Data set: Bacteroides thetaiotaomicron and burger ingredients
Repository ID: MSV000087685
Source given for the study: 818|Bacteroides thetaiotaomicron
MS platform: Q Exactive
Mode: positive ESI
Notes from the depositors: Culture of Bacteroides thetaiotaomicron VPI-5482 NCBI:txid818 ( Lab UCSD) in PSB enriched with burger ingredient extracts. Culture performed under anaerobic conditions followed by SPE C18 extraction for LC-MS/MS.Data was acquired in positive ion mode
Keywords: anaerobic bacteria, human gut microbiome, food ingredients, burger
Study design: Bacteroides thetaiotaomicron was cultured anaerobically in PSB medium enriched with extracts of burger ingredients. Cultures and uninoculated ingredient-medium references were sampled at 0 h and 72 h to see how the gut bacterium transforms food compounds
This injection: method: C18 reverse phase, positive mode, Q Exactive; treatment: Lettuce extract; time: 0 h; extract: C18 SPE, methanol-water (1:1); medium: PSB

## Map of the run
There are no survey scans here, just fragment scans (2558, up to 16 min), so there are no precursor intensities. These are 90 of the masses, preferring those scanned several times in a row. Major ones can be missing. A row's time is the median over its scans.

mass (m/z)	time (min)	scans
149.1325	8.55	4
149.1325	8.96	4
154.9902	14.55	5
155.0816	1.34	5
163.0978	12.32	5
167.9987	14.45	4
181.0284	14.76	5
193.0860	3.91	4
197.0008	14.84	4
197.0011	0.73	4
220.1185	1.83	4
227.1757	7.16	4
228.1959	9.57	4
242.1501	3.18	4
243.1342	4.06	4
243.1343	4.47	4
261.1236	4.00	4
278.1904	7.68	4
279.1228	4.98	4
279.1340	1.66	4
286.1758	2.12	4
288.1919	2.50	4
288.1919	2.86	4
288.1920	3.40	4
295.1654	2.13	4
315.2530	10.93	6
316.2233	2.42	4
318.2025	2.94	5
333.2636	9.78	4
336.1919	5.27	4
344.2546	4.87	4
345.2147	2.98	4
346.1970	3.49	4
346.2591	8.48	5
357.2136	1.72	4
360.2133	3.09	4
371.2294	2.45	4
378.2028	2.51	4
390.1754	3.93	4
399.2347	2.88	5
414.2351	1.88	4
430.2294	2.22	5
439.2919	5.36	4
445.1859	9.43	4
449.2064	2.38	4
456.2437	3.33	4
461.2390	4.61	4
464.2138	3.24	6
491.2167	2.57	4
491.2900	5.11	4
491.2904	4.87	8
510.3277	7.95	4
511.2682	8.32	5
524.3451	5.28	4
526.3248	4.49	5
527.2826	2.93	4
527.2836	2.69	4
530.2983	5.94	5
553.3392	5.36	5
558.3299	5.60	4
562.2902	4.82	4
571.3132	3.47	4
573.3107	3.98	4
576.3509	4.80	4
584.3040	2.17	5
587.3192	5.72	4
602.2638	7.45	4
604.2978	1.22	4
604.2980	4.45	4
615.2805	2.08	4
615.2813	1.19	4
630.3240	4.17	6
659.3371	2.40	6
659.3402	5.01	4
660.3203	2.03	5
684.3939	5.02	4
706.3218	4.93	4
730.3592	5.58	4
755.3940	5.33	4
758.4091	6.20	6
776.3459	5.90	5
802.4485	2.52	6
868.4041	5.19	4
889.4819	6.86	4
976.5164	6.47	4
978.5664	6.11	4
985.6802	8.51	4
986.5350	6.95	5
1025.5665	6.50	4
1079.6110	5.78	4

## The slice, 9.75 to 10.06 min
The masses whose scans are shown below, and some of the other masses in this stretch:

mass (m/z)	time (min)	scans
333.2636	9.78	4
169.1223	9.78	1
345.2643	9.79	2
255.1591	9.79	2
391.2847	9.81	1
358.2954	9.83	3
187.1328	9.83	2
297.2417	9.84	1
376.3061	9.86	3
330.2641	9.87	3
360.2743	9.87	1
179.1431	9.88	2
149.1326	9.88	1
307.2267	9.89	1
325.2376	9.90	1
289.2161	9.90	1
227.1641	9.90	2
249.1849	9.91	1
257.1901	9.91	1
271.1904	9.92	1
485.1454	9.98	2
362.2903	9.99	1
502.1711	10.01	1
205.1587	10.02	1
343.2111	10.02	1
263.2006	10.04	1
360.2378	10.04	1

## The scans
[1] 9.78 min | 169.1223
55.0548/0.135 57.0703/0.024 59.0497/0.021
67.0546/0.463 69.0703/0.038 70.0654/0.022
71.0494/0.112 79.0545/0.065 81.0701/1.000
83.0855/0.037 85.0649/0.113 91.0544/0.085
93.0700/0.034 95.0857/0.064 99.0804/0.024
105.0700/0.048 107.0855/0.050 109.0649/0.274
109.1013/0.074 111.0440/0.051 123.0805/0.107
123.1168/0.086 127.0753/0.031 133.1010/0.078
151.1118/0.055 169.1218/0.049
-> Ion formula C10H17O2+; adduct and structure open.

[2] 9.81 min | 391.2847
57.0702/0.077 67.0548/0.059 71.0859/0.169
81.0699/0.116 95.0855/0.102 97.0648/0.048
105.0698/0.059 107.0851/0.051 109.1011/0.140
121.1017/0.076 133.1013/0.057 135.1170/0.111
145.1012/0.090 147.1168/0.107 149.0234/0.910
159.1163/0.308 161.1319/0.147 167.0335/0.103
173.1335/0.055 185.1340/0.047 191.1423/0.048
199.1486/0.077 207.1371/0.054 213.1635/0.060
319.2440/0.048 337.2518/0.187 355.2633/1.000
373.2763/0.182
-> Ion formula C24H39O4+; adduct and structure open. Likely class: Steroids and steroid derivatives.

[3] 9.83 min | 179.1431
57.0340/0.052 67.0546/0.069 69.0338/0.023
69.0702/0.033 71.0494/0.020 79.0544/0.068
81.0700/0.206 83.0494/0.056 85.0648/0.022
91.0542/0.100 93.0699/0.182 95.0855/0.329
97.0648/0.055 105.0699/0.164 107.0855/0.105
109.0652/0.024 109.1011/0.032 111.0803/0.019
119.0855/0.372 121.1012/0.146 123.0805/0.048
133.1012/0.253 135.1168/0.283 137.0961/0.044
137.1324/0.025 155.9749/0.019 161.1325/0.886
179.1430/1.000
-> Ion formula C12H19O+; adduct and structure open.

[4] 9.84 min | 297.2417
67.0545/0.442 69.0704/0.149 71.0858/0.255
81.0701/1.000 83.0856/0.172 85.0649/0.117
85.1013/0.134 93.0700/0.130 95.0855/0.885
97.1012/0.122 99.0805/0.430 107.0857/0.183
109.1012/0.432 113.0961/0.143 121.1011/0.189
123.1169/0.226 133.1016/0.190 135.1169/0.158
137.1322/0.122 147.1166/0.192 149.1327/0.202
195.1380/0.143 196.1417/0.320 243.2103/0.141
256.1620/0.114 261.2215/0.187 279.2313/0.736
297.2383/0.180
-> Precursor loses H2O to 279.2313, 2 H2O to 261.2215, 3 H2O to 243.2103. A weak lead: FA 18:1;O2, C18H34O4, [M+H-H2O]+.

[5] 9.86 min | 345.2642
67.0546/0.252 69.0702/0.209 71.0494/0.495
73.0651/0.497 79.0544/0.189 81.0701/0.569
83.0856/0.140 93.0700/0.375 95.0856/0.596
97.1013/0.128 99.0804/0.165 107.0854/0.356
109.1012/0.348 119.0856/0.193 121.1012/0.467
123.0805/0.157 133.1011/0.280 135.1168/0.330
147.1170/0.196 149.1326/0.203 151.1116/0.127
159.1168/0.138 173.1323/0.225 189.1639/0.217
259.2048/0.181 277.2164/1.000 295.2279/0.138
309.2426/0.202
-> Ion formula C19H37O5+; adduct and structure open. This ion alone may not settle the call.

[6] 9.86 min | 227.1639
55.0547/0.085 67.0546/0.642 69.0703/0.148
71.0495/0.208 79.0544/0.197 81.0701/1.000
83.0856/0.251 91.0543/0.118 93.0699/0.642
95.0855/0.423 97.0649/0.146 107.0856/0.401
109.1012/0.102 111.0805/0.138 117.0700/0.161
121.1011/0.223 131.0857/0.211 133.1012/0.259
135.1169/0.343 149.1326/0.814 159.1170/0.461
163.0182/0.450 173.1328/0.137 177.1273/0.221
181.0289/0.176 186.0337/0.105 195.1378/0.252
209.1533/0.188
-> Level 3: related to the [M+H]+ ion of ilicic acid, C=C(C(=O)O)C1CCC2(C)CCCC(C)(O)C2C1, with -C2H2 (-26.0157 Da). Likely C13H22O3, observed as [M+H]+. The link is tentative.

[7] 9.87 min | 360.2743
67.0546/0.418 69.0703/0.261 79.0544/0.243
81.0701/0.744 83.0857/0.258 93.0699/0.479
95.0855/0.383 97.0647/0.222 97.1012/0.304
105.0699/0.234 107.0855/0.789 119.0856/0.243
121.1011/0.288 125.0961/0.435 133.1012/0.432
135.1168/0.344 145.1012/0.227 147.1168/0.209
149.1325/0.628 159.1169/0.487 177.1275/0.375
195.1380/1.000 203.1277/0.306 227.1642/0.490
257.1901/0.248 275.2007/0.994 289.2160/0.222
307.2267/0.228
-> Likely formula C19H34O5 ([M+NH4]+, ion C19H38NO5+).

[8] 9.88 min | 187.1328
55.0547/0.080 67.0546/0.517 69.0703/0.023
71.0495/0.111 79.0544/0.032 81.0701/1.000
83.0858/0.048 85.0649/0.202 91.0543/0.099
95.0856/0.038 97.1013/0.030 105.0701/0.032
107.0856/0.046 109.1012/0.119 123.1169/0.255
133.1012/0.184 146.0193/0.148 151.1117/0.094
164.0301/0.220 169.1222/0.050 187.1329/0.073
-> Ion formula C10H19O3+; adduct and structure open.

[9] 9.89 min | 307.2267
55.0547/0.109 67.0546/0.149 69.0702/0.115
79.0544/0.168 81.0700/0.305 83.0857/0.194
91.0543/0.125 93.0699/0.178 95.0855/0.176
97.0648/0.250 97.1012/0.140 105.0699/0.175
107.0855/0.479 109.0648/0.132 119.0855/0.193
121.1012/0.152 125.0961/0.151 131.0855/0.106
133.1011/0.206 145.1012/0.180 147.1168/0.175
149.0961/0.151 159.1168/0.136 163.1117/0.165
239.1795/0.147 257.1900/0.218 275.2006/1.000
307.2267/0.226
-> Elutes with scan 7, and together they fit one molecule, C19H34O5, as [M+NH4]+ there and [M+H-2H2O]+ here. So this ion is probably C19H31O3+.

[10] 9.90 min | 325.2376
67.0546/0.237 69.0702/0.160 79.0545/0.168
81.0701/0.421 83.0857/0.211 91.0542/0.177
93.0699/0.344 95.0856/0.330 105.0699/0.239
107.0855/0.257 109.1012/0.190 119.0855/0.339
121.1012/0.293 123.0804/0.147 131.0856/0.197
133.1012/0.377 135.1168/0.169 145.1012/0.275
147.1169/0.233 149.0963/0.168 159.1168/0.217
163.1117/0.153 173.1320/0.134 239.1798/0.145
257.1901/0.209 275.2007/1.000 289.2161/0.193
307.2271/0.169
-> Appears at about the same time as scan 7, and together they fit one molecule, C19H34O5, as [M+NH4]+ there and [M+H-H2O]+ here. That would make the ion C19H33O4+.

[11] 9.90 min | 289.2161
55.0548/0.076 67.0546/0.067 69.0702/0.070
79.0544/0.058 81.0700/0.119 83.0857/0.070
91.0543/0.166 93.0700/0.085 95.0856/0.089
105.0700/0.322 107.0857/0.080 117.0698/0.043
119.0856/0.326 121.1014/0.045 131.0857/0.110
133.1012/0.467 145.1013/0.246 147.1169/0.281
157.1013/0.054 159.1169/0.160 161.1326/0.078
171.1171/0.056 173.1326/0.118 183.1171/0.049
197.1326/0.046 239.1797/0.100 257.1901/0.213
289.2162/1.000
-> Ion formula C19H29O2+; adduct and structure open.

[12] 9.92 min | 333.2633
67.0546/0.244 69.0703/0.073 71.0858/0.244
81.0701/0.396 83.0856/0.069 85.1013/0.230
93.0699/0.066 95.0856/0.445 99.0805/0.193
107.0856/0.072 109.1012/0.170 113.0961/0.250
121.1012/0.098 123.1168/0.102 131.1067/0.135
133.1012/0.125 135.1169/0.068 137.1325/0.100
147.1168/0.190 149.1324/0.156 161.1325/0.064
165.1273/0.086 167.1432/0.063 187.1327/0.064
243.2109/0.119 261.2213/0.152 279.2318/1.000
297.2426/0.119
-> Likely formula C18H36O5 ([M+H]+, ion C18H37O5+). Likely class: Fatty Acyls.
Chance of each structure for C18H36O5 [M+H]+: CCCCCC(O)C(O)CC(O)CCCCCCCCC(=O)O (in silico) (5%) | 9,10,13-trihydroxystearic acid, CCCCCC(O)CCC(O)C(O)CCCCCCCC(=O)O (4%) | 9,12,13-trihydroxyoctadecanoic acid, CCCCCC(O)C(O)CCC(O)CCCCCCCC(=O)O (in silico) (3%) | other (88%)

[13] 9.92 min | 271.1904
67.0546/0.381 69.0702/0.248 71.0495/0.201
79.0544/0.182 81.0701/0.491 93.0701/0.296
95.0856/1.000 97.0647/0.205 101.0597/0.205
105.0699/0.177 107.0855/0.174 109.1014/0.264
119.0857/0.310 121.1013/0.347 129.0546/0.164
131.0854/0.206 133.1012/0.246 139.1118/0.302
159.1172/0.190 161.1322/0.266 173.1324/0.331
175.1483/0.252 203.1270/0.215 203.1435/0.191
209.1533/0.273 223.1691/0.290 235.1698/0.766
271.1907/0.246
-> Ion formula C15H27O4+; adduct and structure open.

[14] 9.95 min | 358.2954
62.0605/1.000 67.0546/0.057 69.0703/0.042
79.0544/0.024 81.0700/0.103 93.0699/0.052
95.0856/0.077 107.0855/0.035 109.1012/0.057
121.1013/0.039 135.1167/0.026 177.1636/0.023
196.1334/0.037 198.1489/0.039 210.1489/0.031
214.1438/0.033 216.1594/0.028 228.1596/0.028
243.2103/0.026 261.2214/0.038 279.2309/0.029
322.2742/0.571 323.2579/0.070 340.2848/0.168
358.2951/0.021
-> Ion formula C20H40NO4+; adduct and structure open. Likely class: Organonitrogen compounds.

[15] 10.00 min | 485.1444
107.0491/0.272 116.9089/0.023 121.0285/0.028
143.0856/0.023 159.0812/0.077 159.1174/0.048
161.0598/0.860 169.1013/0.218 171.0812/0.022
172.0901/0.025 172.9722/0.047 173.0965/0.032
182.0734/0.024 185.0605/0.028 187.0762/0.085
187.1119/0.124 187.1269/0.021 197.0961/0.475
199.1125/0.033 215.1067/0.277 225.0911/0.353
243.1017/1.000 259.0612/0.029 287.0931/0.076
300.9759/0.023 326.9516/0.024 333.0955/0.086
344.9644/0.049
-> Tentatively 11beta,13-dihydrolactucopicrin 15-oxalate, CC1=C2C(=O)C=C(COC(=O)C(=O)O)C2C2OC(=O)C(C)C2C(OC(=O)Cc2ccc(O)cc2)C1 (C25H24O10, [M+H]+). Likely class: Carboxylic acids and derivatives.
Chance of each structure for C25H24O10 [M+H]+: 11beta,13-dihydrolactucopicrin 15-oxalate, CC1=C2C(=O)C=C(COC(=O)C(=O)O)C2C2OC(=O)C(C)C2C(OC(=O)Cc2ccc(O)cc2)C1 (63%) | other (37%)

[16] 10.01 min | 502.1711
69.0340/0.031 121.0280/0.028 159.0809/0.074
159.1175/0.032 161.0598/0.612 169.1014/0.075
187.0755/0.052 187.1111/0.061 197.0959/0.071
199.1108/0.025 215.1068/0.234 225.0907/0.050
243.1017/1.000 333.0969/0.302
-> Appears at about the same time as scan 15, and together they fit one molecule, C25H24O10, as [M+H]+ there and [M+NH4]+ here. The ion is then C25H28NO10+.

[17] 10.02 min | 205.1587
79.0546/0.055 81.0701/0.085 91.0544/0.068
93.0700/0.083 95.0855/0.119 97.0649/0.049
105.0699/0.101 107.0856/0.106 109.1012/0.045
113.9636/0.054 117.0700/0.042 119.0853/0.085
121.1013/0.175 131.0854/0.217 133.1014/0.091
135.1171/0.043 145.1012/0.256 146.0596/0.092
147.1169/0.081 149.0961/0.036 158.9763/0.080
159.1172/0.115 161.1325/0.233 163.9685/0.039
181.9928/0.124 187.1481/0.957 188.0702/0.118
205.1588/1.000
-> Ion formula C14H21O+; adduct and structure open.

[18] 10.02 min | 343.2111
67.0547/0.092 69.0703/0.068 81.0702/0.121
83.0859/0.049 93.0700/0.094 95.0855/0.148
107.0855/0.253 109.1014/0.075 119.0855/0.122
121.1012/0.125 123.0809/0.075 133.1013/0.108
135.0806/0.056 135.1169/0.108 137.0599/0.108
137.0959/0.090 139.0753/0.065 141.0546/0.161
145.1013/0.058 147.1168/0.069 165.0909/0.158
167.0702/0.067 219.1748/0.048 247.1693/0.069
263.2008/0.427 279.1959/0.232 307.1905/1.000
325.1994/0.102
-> Ion formula C18H31O6+; adduct and structure open.

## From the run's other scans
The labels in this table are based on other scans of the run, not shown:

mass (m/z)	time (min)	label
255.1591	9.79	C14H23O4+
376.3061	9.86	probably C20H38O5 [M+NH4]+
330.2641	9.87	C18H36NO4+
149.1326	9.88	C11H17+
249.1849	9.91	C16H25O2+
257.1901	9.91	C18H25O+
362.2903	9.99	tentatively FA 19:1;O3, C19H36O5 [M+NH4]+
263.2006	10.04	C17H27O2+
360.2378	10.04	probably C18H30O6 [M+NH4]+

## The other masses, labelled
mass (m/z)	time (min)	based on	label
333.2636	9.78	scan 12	probably C18H36O5 [M+H]+
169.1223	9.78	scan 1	C10H17O2+
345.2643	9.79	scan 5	probably C19H37O5+
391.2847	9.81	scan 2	C24H39O4+
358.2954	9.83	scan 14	C20H40NO4+
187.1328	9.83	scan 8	C10H19O3+
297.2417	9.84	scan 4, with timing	tentatively FA 18:1;O2, C18H34O4 [M+H-H2O]+, though it may just be [M+H-2H2O]+ of the molecule that gives 333.2636 (C18H36O5)
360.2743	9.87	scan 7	probably C19H34O5 [M+NH4]+
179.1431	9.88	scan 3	C12H19O+
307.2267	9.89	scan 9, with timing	probably [M+H-2H2O]+ of the molecule that gives 360.2743 (C19H34O5)
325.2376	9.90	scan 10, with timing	probably [M+H-H2O]+ of the molecule that gives 360.2743 (C19H34O5)
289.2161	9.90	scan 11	C19H29O2+
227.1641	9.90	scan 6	probably C13H22O3 [M+H]+
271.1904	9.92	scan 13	C15H27O4+
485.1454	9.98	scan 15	tentatively 11beta,13-dihydrolactucopicrin 15-oxalate, C25H24O10 [M+H]+
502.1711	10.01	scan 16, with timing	probably [M+NH4]+ of the molecule that gives 485.1454 (tentatively 11beta,13-dihydrolactucopicrin 15-oxalate)
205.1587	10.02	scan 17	C14H21O+
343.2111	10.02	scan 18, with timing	probably [M+H]+ of the molecule that gives 360.2378 (C18H30O6)

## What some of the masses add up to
- At 9.87 min, 3 masses probably come from one molecule, C19H34O5: 360.2743 [M+NH4]+, 325.2376 [M+H-H2O]+ and 307.2267 [M+H-2H2O]+.
- At 9.98 min, 2 masses probably come from one molecule, tentatively 11beta,13-dihydrolactucopicrin 15-oxalate (C25H24O10): 485.1454 [M+H]+ and 502.1711 [M+NH4]+.
- At 10.04 min, 2 masses probably come from one molecule, C18H30O6: 360.2378 [M+NH4]+ and 343.2111 [M+H]+.